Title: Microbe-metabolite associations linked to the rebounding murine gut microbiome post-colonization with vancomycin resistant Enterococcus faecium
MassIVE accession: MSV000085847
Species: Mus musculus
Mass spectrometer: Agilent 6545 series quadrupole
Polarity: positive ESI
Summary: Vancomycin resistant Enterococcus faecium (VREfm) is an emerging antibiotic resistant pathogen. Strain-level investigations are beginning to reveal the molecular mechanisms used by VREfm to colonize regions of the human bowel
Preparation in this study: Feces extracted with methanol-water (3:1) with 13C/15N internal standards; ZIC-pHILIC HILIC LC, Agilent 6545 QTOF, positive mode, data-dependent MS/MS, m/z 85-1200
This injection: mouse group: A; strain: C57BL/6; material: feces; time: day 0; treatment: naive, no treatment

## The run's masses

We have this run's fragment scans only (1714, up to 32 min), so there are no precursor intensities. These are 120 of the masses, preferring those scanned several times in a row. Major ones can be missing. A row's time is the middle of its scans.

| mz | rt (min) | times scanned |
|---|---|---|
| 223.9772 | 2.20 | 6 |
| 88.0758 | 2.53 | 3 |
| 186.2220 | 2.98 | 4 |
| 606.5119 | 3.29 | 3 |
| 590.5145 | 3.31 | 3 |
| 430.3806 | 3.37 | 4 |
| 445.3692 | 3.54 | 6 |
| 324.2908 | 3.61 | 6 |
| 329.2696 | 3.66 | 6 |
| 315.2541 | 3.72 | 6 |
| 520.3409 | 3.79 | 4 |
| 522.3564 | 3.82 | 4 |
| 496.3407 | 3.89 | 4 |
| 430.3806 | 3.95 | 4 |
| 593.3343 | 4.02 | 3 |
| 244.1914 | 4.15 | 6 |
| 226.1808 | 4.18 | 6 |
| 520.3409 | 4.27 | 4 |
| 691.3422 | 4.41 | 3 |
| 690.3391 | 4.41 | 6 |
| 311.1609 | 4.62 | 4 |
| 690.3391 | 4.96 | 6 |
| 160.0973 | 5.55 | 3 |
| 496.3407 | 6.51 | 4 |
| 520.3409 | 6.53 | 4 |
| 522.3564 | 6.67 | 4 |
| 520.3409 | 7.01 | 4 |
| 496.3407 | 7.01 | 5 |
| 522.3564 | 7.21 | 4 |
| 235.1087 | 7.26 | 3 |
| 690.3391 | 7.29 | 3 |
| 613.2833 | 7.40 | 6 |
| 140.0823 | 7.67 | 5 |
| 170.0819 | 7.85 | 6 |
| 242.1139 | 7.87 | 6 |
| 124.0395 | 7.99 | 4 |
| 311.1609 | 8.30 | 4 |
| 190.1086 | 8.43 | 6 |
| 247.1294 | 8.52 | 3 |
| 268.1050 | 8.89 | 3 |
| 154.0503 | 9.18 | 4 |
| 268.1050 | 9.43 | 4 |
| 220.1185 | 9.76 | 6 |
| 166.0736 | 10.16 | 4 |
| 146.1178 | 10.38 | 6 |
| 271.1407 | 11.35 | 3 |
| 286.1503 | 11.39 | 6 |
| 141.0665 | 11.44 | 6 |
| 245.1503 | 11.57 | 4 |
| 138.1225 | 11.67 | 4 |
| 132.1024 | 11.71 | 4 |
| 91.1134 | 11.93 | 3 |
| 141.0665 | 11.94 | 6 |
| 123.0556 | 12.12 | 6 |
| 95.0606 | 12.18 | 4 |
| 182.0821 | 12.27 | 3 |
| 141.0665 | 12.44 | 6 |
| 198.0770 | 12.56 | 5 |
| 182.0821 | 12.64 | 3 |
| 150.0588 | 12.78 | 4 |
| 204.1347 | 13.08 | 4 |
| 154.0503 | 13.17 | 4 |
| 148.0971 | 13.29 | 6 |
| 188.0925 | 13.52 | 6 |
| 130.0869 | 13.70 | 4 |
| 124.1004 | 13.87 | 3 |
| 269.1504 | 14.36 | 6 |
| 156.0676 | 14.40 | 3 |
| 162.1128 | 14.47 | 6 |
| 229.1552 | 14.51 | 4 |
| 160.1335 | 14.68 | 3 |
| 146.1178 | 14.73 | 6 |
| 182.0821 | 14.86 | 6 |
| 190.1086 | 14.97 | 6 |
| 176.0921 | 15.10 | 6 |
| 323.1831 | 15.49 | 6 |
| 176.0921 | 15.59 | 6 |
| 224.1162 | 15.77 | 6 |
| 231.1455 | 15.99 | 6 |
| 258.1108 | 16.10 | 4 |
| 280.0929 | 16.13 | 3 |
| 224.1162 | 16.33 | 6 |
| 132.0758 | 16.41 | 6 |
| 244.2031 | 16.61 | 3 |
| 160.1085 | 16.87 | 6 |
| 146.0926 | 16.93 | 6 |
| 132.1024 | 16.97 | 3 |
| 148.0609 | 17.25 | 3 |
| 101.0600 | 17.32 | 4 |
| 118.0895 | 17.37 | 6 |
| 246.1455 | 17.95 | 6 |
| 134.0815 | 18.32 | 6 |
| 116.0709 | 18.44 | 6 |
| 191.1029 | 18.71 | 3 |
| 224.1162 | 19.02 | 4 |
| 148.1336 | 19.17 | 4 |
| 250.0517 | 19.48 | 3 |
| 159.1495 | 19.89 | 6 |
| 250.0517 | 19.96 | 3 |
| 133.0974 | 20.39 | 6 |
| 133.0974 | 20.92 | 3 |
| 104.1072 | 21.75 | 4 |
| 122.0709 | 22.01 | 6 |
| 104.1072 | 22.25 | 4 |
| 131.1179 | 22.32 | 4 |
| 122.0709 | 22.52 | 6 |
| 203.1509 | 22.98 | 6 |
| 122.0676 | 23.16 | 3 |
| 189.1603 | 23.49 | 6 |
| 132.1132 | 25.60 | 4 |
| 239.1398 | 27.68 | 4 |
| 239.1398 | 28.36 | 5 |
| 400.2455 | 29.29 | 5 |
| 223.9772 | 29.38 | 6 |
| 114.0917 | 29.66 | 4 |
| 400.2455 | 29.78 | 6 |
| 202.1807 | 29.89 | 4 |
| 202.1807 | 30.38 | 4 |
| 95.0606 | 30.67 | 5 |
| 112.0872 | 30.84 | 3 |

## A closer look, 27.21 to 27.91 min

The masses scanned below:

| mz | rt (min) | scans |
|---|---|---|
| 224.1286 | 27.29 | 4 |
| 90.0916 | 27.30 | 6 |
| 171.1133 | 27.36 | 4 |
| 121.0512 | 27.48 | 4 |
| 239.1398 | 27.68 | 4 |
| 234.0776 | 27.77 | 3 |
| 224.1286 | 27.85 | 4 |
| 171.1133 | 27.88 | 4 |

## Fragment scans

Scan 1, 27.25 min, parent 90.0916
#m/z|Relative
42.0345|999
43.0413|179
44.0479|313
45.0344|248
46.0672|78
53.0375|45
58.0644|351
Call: Ion C4H12NO+, likely [M+H]+ of C4H11NO; structure open. Estimated probability 0.93.
Peaks: m/z 42.0345 C2H4N+ | m/z 58.0644 C3H8N+ (CH4O lost)
Chance of each structure for C4H11NO [M+H]+: Dimethylethanolamine, CN(C)CCO, p=0.34 | not listed, p=0.66

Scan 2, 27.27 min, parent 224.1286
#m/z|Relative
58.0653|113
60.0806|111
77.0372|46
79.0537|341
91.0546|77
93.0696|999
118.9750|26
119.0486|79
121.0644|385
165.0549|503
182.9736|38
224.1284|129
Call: The ion is C12H18NO3+. Estimated probability 1.00.
Peaks: m/z 58.0653 C3H8N+ (C9H10O3 lost) | m/z 60.0806 C3H10N+ (C9H8O3 lost) | m/z 79.0537 C6H7+ (C6H11NO3 lost) | m/z 91.0546 C7H7+ (C5H11NO3 lost) | m/z 93.0696 C7H9+ (C5H9NO3 lost) | m/z 119.0486 C8H7O+ (C4H11NO2 lost) | m/z 121.0644 C8H9O+ (C4H9NO2 lost) | m/z 165.0549 C9H9O3+ (C3H9N lost) | m/z 224.1284 C12H18NO3+ precursor
Chance of each structure for C12H18NO3 [M]+: tyrosine betaine, C[N+](C)(C)C(Cc1ccc(O)cc1)C(=O)O, p=0.10 | C[N+](C)(C)CC(OC(=O)O)c1ccccc1 (in silico), p=0.05 | not listed, p=0.85

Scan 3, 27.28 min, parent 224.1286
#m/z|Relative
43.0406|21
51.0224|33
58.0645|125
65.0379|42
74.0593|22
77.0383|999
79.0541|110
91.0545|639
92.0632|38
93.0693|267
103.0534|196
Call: The ion is C12H18NO3+. Estimated probability 1.00.
Peaks: m/z 58.0645 C3H8N+ (C9H10O3 lost) | m/z 65.0379 C5H5+ (C7H13NO3 lost) | m/z 77.0383 C6H5+ (C6H13NO3 lost) | m/z 79.0541 C6H7+ (C6H11NO3 lost) | m/z 91.0545 C7H7+ (C5H11NO3 lost) | m/z 93.0693 C7H9+ (C5H9NO3 lost) | m/z 103.0534 C8H7+ (C4H11NO3 lost)

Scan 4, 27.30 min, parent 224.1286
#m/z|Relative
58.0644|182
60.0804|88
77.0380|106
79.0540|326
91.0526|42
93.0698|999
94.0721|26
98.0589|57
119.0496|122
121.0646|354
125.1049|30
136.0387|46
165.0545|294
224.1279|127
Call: The ion is C12H18NO3+. Estimated probability 1.00.
Peaks: m/z 58.0644 C3H8N+ (C9H10O3 lost) | m/z 60.0804 C3H10N+ (C9H8O3 lost) | m/z 77.0380 C6H5+ (C6H13NO3 lost) | m/z 79.0540 C6H7+ (C6H11NO3 lost) | m/z 93.0698 C7H9+ (C5H9NO3 lost) | m/z 98.0589 C5H8NO+ (C7H10O2 lost) | m/z 119.0496 C8H7O+ (C4H11NO2 lost) | m/z 121.0646 C8H9O+ (C4H9NO2 lost) | m/z 136.0387 C7H6NO2+ (C5H12O lost) | m/z 165.0545 C9H9O3+ (C3H9N lost) | m/z 224.1279 C12H18NO3+ precursor
Chance of each structure for C12H18NO3 [M]+: tyrosine betaine, C[N+](C)(C)C(Cc1ccc(O)cc1)C(=O)O, p=0.10 | C[N+](C)(C)CC(OC(=O)O)c1ccccc1 (in silico), p=0.05 | not listed, p=0.85

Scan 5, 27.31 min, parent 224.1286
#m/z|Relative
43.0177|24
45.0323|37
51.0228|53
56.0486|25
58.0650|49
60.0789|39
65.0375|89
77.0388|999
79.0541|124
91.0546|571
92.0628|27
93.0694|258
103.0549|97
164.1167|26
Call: The ion is C12H18NO3+. Estimated probability 1.00.
Peaks: m/z 51.0228 C4H3+ (C8H15NO3 lost) | m/z 58.0650 C3H8N+ (C9H10O3 lost) | m/z 65.0375 C5H5+ (C7H13NO3 lost) | m/z 77.0388 C6H5+ (C6H13NO3 lost) | m/z 79.0541 C6H7+ (C6H11NO3 lost) | m/z 91.0546 C7H7+ (C5H11NO3 lost) | m/z 93.0694 C7H9+ (C5H9NO3 lost) | m/z 103.0549 C8H7+ (C4H11NO3 lost)

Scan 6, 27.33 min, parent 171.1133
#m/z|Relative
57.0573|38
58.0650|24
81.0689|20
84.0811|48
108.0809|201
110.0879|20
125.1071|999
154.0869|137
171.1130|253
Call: Ion C8H15N2O2+, likely [M+H]+ of C8H14N2O2; structure open. Estimated probability 0.90.
Peaks: m/z 84.0811 C5H10N+ (C3H5NO2 lost) | m/z 108.0809 C7H10N+ (CH5NO2 lost) | m/z 125.1071 C7H13N2+ (CH2O2 lost) | m/z 171.1130 C8H15N2O2+ precursor

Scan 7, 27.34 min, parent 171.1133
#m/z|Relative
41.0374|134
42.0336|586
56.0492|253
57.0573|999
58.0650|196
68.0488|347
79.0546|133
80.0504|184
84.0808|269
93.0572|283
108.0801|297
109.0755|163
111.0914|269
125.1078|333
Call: The ion is C8H15N2O2+. Estimated probability 0.99.
Peaks: m/z 42.0336 C2H4N+ (C6H11NO2 lost) | m/z 56.0492 C3H6N+ (C5H9NO2 lost) | m/z 58.0650 C3H8N+ (C5H7NO2 lost) | m/z 68.0488 C4H6N+ (C4H9NO2 lost) | m/z 79.0546 C6H7+ (C2H8N2O2 lost) | m/z 84.0808 C5H10N+ (C3H5NO2 lost) | m/z 93.0572 C6H7N+• | m/z 108.0801 C7H10N+ (CH5NO2 lost) | m/z 109.0755 C6H9N2+ (C2H6O2 lost) | m/z 111.0914 C6H11N2+ (C2H4O2 lost) | m/z 125.1078 C7H13N2+ (CH2O2 lost)

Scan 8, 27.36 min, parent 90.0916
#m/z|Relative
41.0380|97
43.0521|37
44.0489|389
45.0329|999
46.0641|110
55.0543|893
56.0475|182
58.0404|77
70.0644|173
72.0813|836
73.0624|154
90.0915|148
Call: The ion is C4H12NO+. May be an in-source fragment. Estimated probability 1.00.
Peaks: m/z 41.0380 C3H5+ | m/z 44.0489 C2H6N+ (C2H6O lost) | m/z 45.0329 C2H5O+ (C2H7N lost) | m/z 46.0641 C2H8N+ (C2H4O lost) | m/z 55.0543 C4H7+ (H2O + NH3 lost) | m/z 72.0813 C4H10N+ (H2O lost) | m/z 90.0915 C4H12NO+ precursor

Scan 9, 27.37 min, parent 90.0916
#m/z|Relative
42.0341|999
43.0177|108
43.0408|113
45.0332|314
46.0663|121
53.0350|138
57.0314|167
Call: The ion is C4H12NO+. May be an in-source fragment. Estimated probability 1.00.
Peaks: m/z 42.0341 C2H4N+ | m/z 43.0177 C2H3O+ | m/z 45.0332 C2H5O+ (C2H7N lost)

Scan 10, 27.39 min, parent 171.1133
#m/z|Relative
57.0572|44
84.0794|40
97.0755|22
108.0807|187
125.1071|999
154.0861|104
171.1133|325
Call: Ion C8H15N2O2+, likely [M+H]+ of C8H14N2O2; structure open. Estimated probability 0.90.
Peaks: m/z 108.0807 C7H10N+ (CH5NO2 lost) | m/z 125.1071 C7H13N2+ (CH2O2 lost) | m/z 154.0861 C8H12NO2+ (NH3 lost) | m/z 171.1133 C8H15N2O2+ precursor

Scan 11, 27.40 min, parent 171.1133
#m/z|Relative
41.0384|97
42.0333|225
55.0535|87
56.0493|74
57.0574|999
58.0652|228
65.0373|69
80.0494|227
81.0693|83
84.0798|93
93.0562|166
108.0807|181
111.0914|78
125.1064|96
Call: Ion C8H15N2O2+, likely [M+H]+ of C8H14N2O2; structure open. Estimated probability 0.96.
Peaks: m/z 41.0384 C3H5+ (C5H10N2O2 lost) | m/z 42.0333 C2H4N+ (C6H11NO2 lost) | m/z 55.0535 C4H7+ (C4H8N2O2 lost) | m/z 56.0493 C3H6N+ (C5H9NO2 lost) | m/z 58.0652 C3H8N+ (C5H7NO2 lost) | m/z 80.0494 C5H6N+ (C3H9NO2 lost) | m/z 81.0693 C6H9+ (C2H6N2O2 lost) | m/z 84.0798 C5H10N+ (C3H5NO2 lost) | m/z 93.0562 C6H7N+• | m/z 108.0807 C7H10N+ (CH5NO2 lost) | m/z 111.0914 C6H11N2+ (C2H4O2 lost) | m/z 125.1064 C7H13N2+ (CH2O2 lost)

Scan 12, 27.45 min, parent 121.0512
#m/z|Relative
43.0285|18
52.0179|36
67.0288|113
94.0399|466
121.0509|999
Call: Putatively Purine (C5H4N4, [M+H]+): c1ncc2nc[nH]c2n1.
Peaks: m/z 52.0179 C3H2N+ (C2H3N3 lost) | m/z 67.0288 C3H3N2+ (C2H2N2 lost) | m/z 94.0399 C4H4N3+ (HCN lost) | m/z 121.0509 C5H5N4+ precursor

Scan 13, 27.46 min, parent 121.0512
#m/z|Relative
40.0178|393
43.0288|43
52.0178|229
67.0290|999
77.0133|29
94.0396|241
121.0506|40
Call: Purine, C5H4N4, [M+H]+, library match (level 2). SMILES c1ncc2nc[nH]c2n1.
Peaks: m/z 40.0178 C2H2N+ (C3H3N3 lost) | m/z 52.0178 C3H2N+ (C2H3N3 lost) | m/z 67.0290 C3H3N2+ (C2H2N2 lost) | m/z 94.0396 C4H4N3+ (HCN lost) | m/z 121.0506 C5H5N4+ precursor

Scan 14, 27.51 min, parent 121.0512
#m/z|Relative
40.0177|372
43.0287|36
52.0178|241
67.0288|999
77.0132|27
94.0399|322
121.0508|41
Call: C5H4N4, seen as [M+H]+. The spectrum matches Purine, c1ncc2nc[nH]c2n1 (MSI level 2). Stereochemistry is not determined.
Peaks: m/z 40.0177 C2H2N+ (C3H3N3 lost) | m/z 52.0178 C3H2N+ (C2H3N3 lost) | m/z 67.0288 C3H3N2+ (C2H2N2 lost) | m/z 94.0399 C4H4N3+ (HCN lost) | m/z 121.0508 C5H5N4+ precursor

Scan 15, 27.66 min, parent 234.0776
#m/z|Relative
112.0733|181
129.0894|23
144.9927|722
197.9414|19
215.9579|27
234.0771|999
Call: Ion C7H17NNaO4S+, likely [M+Na]+ of C7H17NO4S; structure open. Estimated probability 0.98.
Peaks: m/z 112.0733 C4H11NNaO+ (C3H6O3S lost) | m/z 144.9927 C3H6NaO3S+ (C4H11NO lost) | m/z 234.0771 C7H17NNaO4S+ precursor
Chance of each structure for C7H17NO4S [M+Na]+: C[N+](C)(CCO)CCCS(=O)(=O)[O-], p=0.33 | not listed, p=0.67

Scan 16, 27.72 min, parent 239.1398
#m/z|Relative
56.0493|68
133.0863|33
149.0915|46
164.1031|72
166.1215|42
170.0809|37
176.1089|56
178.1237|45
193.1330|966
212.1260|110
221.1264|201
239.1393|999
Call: The ion is C12H19N2O3+. Estimated probability 0.98.
Peaks: m/z 56.0493 C3H6N+ (C9H13NO3 lost) | m/z 149.0915 C5H13N2O3+ (C7H6 lost) | m/z 166.1215 C10H16NO+ (C2H3NO2 lost) | m/z 193.1330 C11H17N2O+ (CH2O2 lost) | m/z 239.1393 C12H19N2O3+ precursor
Chance of each structure for C12H18N2O3 [M+H]+: O=C(O)C1C2CNCC(C2)C2CCCC(=O)N21, p=0.04 | 2-amino-6-(2-formyl-5-methylpyrrol-1-yl)hexanoic acid, Cc1ccc(C=O)n1CCCCC(N)C(=O)O (in silico), p=0.04 | O=C(O)C1CC2(CN1)CC1(CCCC1)NC2=O, p=0.03 | not listed, p=0.89

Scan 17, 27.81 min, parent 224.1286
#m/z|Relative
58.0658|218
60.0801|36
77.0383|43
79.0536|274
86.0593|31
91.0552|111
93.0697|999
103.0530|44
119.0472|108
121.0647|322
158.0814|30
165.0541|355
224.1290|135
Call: The ion is C12H18NO3+. Estimated probability 1.00.
Peaks: m/z 58.0658 C3H8N+ (C9H10O3 lost) | m/z 77.0383 C6H5+ (C6H13NO3 lost) | m/z 79.0536 C6H7+ (C6H11NO3 lost) | m/z 93.0697 C7H9+ (C5H9NO3 lost) | m/z 103.0530 C8H7+ (C4H11NO3 lost) | m/z 121.0647 C8H9O+ (C4H9NO2 lost) | m/z 165.0541 C9H9O3+ (C3H9N lost) | m/z 224.1290 C12H18NO3+ precursor
Chance of each structure for C12H18NO3 [M]+: tyrosine betaine, C[N+](C)(C)C(Cc1ccc(O)cc1)C(=O)O, p=0.10 | C[N+](C)(C)CC(OC(=O)O)c1ccccc1 (in silico), p=0.05 | not listed, p=0.85

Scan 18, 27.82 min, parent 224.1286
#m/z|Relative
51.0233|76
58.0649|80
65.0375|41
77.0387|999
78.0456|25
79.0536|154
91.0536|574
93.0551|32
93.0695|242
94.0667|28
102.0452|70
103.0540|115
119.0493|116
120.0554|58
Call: The ion is C12H18NO3+. Estimated probability 1.00.
Peaks: m/z 51.0233 C4H3+ (C8H15NO3 lost) | m/z 58.0649 C3H8N+ (C9H10O3 lost) | m/z 65.0375 C5H5+ (C7H13NO3 lost) | m/z 77.0387 C6H5+ (C6H13NO3 lost) | m/z 79.0536 C6H7+ (C6H11NO3 lost) | m/z 91.0536 C7H7+ (C5H11NO3 lost) | m/z 93.0695 C7H9+ (C5H9NO3 lost) | m/z 103.0540 C8H7+ (C4H11NO3 lost) | m/z 119.0493 C8H7O+ (C4H11NO2 lost)

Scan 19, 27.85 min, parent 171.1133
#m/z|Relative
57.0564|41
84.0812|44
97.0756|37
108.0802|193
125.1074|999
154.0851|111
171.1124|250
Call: Ion C8H15N2O2+, likely [M+H]+ of C8H14N2O2; structure open. Estimated probability 0.90.
Peaks: m/z 84.0812 C5H10N+ (C3H5NO2 lost) | m/z 108.0802 C7H10N+ (CH5NO2 lost) | m/z 125.1074 C7H13N2+ (CH2O2 lost) | m/z 154.0851 C8H12NO2+ (NH3 lost) | m/z 171.1124 C8H15N2O2+ precursor

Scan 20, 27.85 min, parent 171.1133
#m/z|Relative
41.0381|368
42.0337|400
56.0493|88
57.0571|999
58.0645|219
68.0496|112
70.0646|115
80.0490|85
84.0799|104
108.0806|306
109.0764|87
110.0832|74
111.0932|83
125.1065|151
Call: Ion C8H15N2O2+, likely [M+H]+ of C8H14N2O2; structure open. Estimated probability 0.96.
Peaks: m/z 41.0381 C3H5+ (C5H10N2O2 lost) | m/z 42.0337 C2H4N+ (C6H11NO2 lost) | m/z 56.0493 C3H6N+ (C5H9NO2 lost) | m/z 58.0645 C3H8N+ (C5H7NO2 lost) | m/z 68.0496 C4H6N+ (C4H9NO2 lost) | m/z 70.0646 C4H8N+ (C4H7NO2 lost) | m/z 80.0490 C5H6N+ (C3H9NO2 lost) | m/z 84.0799 C5H10N+ (C3H5NO2 lost) | m/z 108.0806 C7H10N+ (CH5NO2 lost) | m/z 109.0764 C6H9N2+ (C2H6O2 lost) | m/z 125.1065 C7H13N2+ (CH2O2 lost)

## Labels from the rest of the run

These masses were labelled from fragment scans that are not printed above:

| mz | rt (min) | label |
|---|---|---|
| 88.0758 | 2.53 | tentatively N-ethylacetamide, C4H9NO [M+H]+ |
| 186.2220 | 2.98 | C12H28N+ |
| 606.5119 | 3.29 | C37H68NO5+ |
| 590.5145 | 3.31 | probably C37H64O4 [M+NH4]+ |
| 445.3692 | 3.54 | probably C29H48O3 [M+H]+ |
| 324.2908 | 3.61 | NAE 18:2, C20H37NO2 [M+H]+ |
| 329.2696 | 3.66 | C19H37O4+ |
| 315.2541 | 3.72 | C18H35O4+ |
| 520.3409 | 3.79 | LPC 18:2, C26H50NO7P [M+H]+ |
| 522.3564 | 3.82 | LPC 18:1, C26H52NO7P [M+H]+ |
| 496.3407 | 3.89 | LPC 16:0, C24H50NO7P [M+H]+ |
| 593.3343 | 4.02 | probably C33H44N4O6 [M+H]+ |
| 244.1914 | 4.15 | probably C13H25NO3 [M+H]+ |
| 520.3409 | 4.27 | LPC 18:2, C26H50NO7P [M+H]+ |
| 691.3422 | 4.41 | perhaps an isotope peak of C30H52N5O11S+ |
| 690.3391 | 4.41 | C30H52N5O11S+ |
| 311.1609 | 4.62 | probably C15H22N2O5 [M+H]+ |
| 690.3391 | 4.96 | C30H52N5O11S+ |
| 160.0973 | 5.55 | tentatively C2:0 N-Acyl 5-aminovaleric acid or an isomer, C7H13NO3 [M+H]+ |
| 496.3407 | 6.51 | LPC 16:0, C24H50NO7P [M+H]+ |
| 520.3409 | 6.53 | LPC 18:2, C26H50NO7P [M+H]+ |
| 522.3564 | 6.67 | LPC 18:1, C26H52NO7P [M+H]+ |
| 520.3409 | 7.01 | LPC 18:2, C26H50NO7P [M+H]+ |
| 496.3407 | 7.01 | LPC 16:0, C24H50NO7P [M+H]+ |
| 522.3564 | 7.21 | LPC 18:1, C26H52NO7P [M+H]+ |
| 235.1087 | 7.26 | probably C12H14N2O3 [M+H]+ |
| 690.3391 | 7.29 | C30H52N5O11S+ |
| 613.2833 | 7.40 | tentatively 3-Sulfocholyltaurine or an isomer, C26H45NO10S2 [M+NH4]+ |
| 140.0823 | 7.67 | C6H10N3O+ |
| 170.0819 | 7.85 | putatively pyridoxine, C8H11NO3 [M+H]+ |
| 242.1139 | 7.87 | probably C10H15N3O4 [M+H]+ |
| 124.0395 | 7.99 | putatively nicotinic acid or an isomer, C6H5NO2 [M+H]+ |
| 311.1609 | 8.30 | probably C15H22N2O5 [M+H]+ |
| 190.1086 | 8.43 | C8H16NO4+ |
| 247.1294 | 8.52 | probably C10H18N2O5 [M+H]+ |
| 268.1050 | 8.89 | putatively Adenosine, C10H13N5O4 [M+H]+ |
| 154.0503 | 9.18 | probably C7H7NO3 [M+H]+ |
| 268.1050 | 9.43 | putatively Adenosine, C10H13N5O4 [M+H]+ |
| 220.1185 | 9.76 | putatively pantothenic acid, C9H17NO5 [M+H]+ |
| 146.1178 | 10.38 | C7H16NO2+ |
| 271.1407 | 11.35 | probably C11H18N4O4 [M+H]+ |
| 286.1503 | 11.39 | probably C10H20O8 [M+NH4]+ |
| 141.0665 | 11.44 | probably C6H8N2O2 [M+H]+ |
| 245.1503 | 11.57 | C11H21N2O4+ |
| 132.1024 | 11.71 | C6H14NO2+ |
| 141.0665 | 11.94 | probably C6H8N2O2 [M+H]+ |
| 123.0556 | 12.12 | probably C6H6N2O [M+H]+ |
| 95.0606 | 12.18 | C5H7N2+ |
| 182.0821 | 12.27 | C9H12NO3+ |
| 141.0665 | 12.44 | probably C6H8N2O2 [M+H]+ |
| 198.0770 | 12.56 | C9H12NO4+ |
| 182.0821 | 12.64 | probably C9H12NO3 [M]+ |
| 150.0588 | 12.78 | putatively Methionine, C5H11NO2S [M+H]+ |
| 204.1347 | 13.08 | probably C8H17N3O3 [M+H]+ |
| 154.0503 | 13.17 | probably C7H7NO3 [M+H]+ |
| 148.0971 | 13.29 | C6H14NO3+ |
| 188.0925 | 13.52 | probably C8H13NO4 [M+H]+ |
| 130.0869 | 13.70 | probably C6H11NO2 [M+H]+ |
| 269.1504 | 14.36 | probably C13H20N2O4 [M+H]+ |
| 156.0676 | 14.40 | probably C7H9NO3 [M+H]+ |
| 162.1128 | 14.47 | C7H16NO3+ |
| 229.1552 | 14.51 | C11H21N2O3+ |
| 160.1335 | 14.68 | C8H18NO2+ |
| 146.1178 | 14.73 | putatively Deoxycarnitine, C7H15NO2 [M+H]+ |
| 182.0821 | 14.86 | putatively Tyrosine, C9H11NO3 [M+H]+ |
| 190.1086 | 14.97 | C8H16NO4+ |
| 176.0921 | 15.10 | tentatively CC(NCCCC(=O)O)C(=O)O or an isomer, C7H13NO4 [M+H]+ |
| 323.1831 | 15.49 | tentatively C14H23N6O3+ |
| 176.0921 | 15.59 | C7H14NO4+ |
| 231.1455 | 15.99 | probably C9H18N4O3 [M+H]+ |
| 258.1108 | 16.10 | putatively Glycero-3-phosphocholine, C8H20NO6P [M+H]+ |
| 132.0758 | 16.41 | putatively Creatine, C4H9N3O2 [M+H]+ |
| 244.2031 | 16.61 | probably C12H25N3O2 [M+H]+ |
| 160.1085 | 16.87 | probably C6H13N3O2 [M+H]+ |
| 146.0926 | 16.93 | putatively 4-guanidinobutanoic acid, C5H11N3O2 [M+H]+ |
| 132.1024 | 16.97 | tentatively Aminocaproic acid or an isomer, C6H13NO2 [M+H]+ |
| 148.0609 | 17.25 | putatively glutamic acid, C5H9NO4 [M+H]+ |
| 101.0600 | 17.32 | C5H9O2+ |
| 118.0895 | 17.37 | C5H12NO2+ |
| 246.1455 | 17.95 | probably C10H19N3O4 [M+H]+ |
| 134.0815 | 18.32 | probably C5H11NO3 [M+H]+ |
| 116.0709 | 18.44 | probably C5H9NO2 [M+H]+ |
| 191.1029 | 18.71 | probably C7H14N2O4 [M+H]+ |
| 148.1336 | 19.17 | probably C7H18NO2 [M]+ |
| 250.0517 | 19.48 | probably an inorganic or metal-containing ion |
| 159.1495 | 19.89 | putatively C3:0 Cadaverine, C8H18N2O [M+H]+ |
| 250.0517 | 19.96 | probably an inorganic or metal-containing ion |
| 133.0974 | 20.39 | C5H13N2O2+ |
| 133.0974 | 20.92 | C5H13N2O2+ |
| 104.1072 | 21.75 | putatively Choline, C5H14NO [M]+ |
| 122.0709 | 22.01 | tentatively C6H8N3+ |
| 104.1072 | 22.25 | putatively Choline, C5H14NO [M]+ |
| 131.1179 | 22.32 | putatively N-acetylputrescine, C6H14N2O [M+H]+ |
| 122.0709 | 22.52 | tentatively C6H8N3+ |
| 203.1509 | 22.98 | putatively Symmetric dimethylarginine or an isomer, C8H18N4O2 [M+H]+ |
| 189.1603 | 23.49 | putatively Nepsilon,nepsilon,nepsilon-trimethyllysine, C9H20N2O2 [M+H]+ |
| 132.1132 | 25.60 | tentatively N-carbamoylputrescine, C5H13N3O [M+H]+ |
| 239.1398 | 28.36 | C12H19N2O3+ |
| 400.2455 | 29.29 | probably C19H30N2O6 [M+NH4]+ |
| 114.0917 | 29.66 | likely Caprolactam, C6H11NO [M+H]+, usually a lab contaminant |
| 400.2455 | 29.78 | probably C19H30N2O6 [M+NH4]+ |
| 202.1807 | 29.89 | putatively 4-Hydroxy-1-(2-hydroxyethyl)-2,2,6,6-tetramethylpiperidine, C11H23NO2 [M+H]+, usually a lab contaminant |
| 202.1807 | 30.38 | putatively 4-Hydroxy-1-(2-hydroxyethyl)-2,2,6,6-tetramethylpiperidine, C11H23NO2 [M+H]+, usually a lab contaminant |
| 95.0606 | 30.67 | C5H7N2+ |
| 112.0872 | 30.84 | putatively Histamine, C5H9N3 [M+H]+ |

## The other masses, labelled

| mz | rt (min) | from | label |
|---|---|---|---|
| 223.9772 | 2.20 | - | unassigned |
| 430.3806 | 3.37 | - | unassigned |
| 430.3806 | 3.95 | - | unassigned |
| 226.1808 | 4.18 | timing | probably [M+H-H2O]+ of the molecule that gives 244.1914 (C13H25NO3) |
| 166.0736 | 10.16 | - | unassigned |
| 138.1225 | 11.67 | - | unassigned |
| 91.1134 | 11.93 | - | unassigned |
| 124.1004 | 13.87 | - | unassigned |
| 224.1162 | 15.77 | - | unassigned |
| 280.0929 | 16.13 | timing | probably [M+Na]+ of the molecule that gives 258.1108 (putatively Glycero-3-phosphocholine) |
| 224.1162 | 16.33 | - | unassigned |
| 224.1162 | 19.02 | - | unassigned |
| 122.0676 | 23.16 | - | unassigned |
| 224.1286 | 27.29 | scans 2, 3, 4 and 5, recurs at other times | C12H18NO3+ (perhaps background, or a peak's tail) |
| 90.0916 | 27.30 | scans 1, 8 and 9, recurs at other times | probably C4H11NO [M+H]+ (perhaps background, or a peak's tail) |
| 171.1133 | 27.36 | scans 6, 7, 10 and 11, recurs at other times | probably C8H14N2O2 [M+H]+ (perhaps background, or a peak's tail) |
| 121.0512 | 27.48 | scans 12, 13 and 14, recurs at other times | putatively Purine, C5H4N4 [M+H]+ (perhaps background, or a peak's tail) |
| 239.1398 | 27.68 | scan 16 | C12H19N2O3+ |
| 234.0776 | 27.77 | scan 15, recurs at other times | probably C7H17NO4S [M+Na]+ (perhaps background, or a peak's tail) |
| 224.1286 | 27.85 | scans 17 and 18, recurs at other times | C12H18NO3+ (perhaps background, or a peak's tail) |
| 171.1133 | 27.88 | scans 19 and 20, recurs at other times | probably C8H14N2O2 [M+H]+ (perhaps background, or a peak's tail) |
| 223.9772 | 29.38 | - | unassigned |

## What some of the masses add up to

- At 4.15 min, 2 masses probably come from one molecule, C13H25NO3: 244.1914 [M+H]+ and 226.1808 [M+H-H2O]+.
- At 16.10 min, 2 masses probably come from one molecule, putatively Glycero-3-phosphocholine (C8H20NO6P): 258.1108 [M+H]+ and 280.0929 [M+Na]+.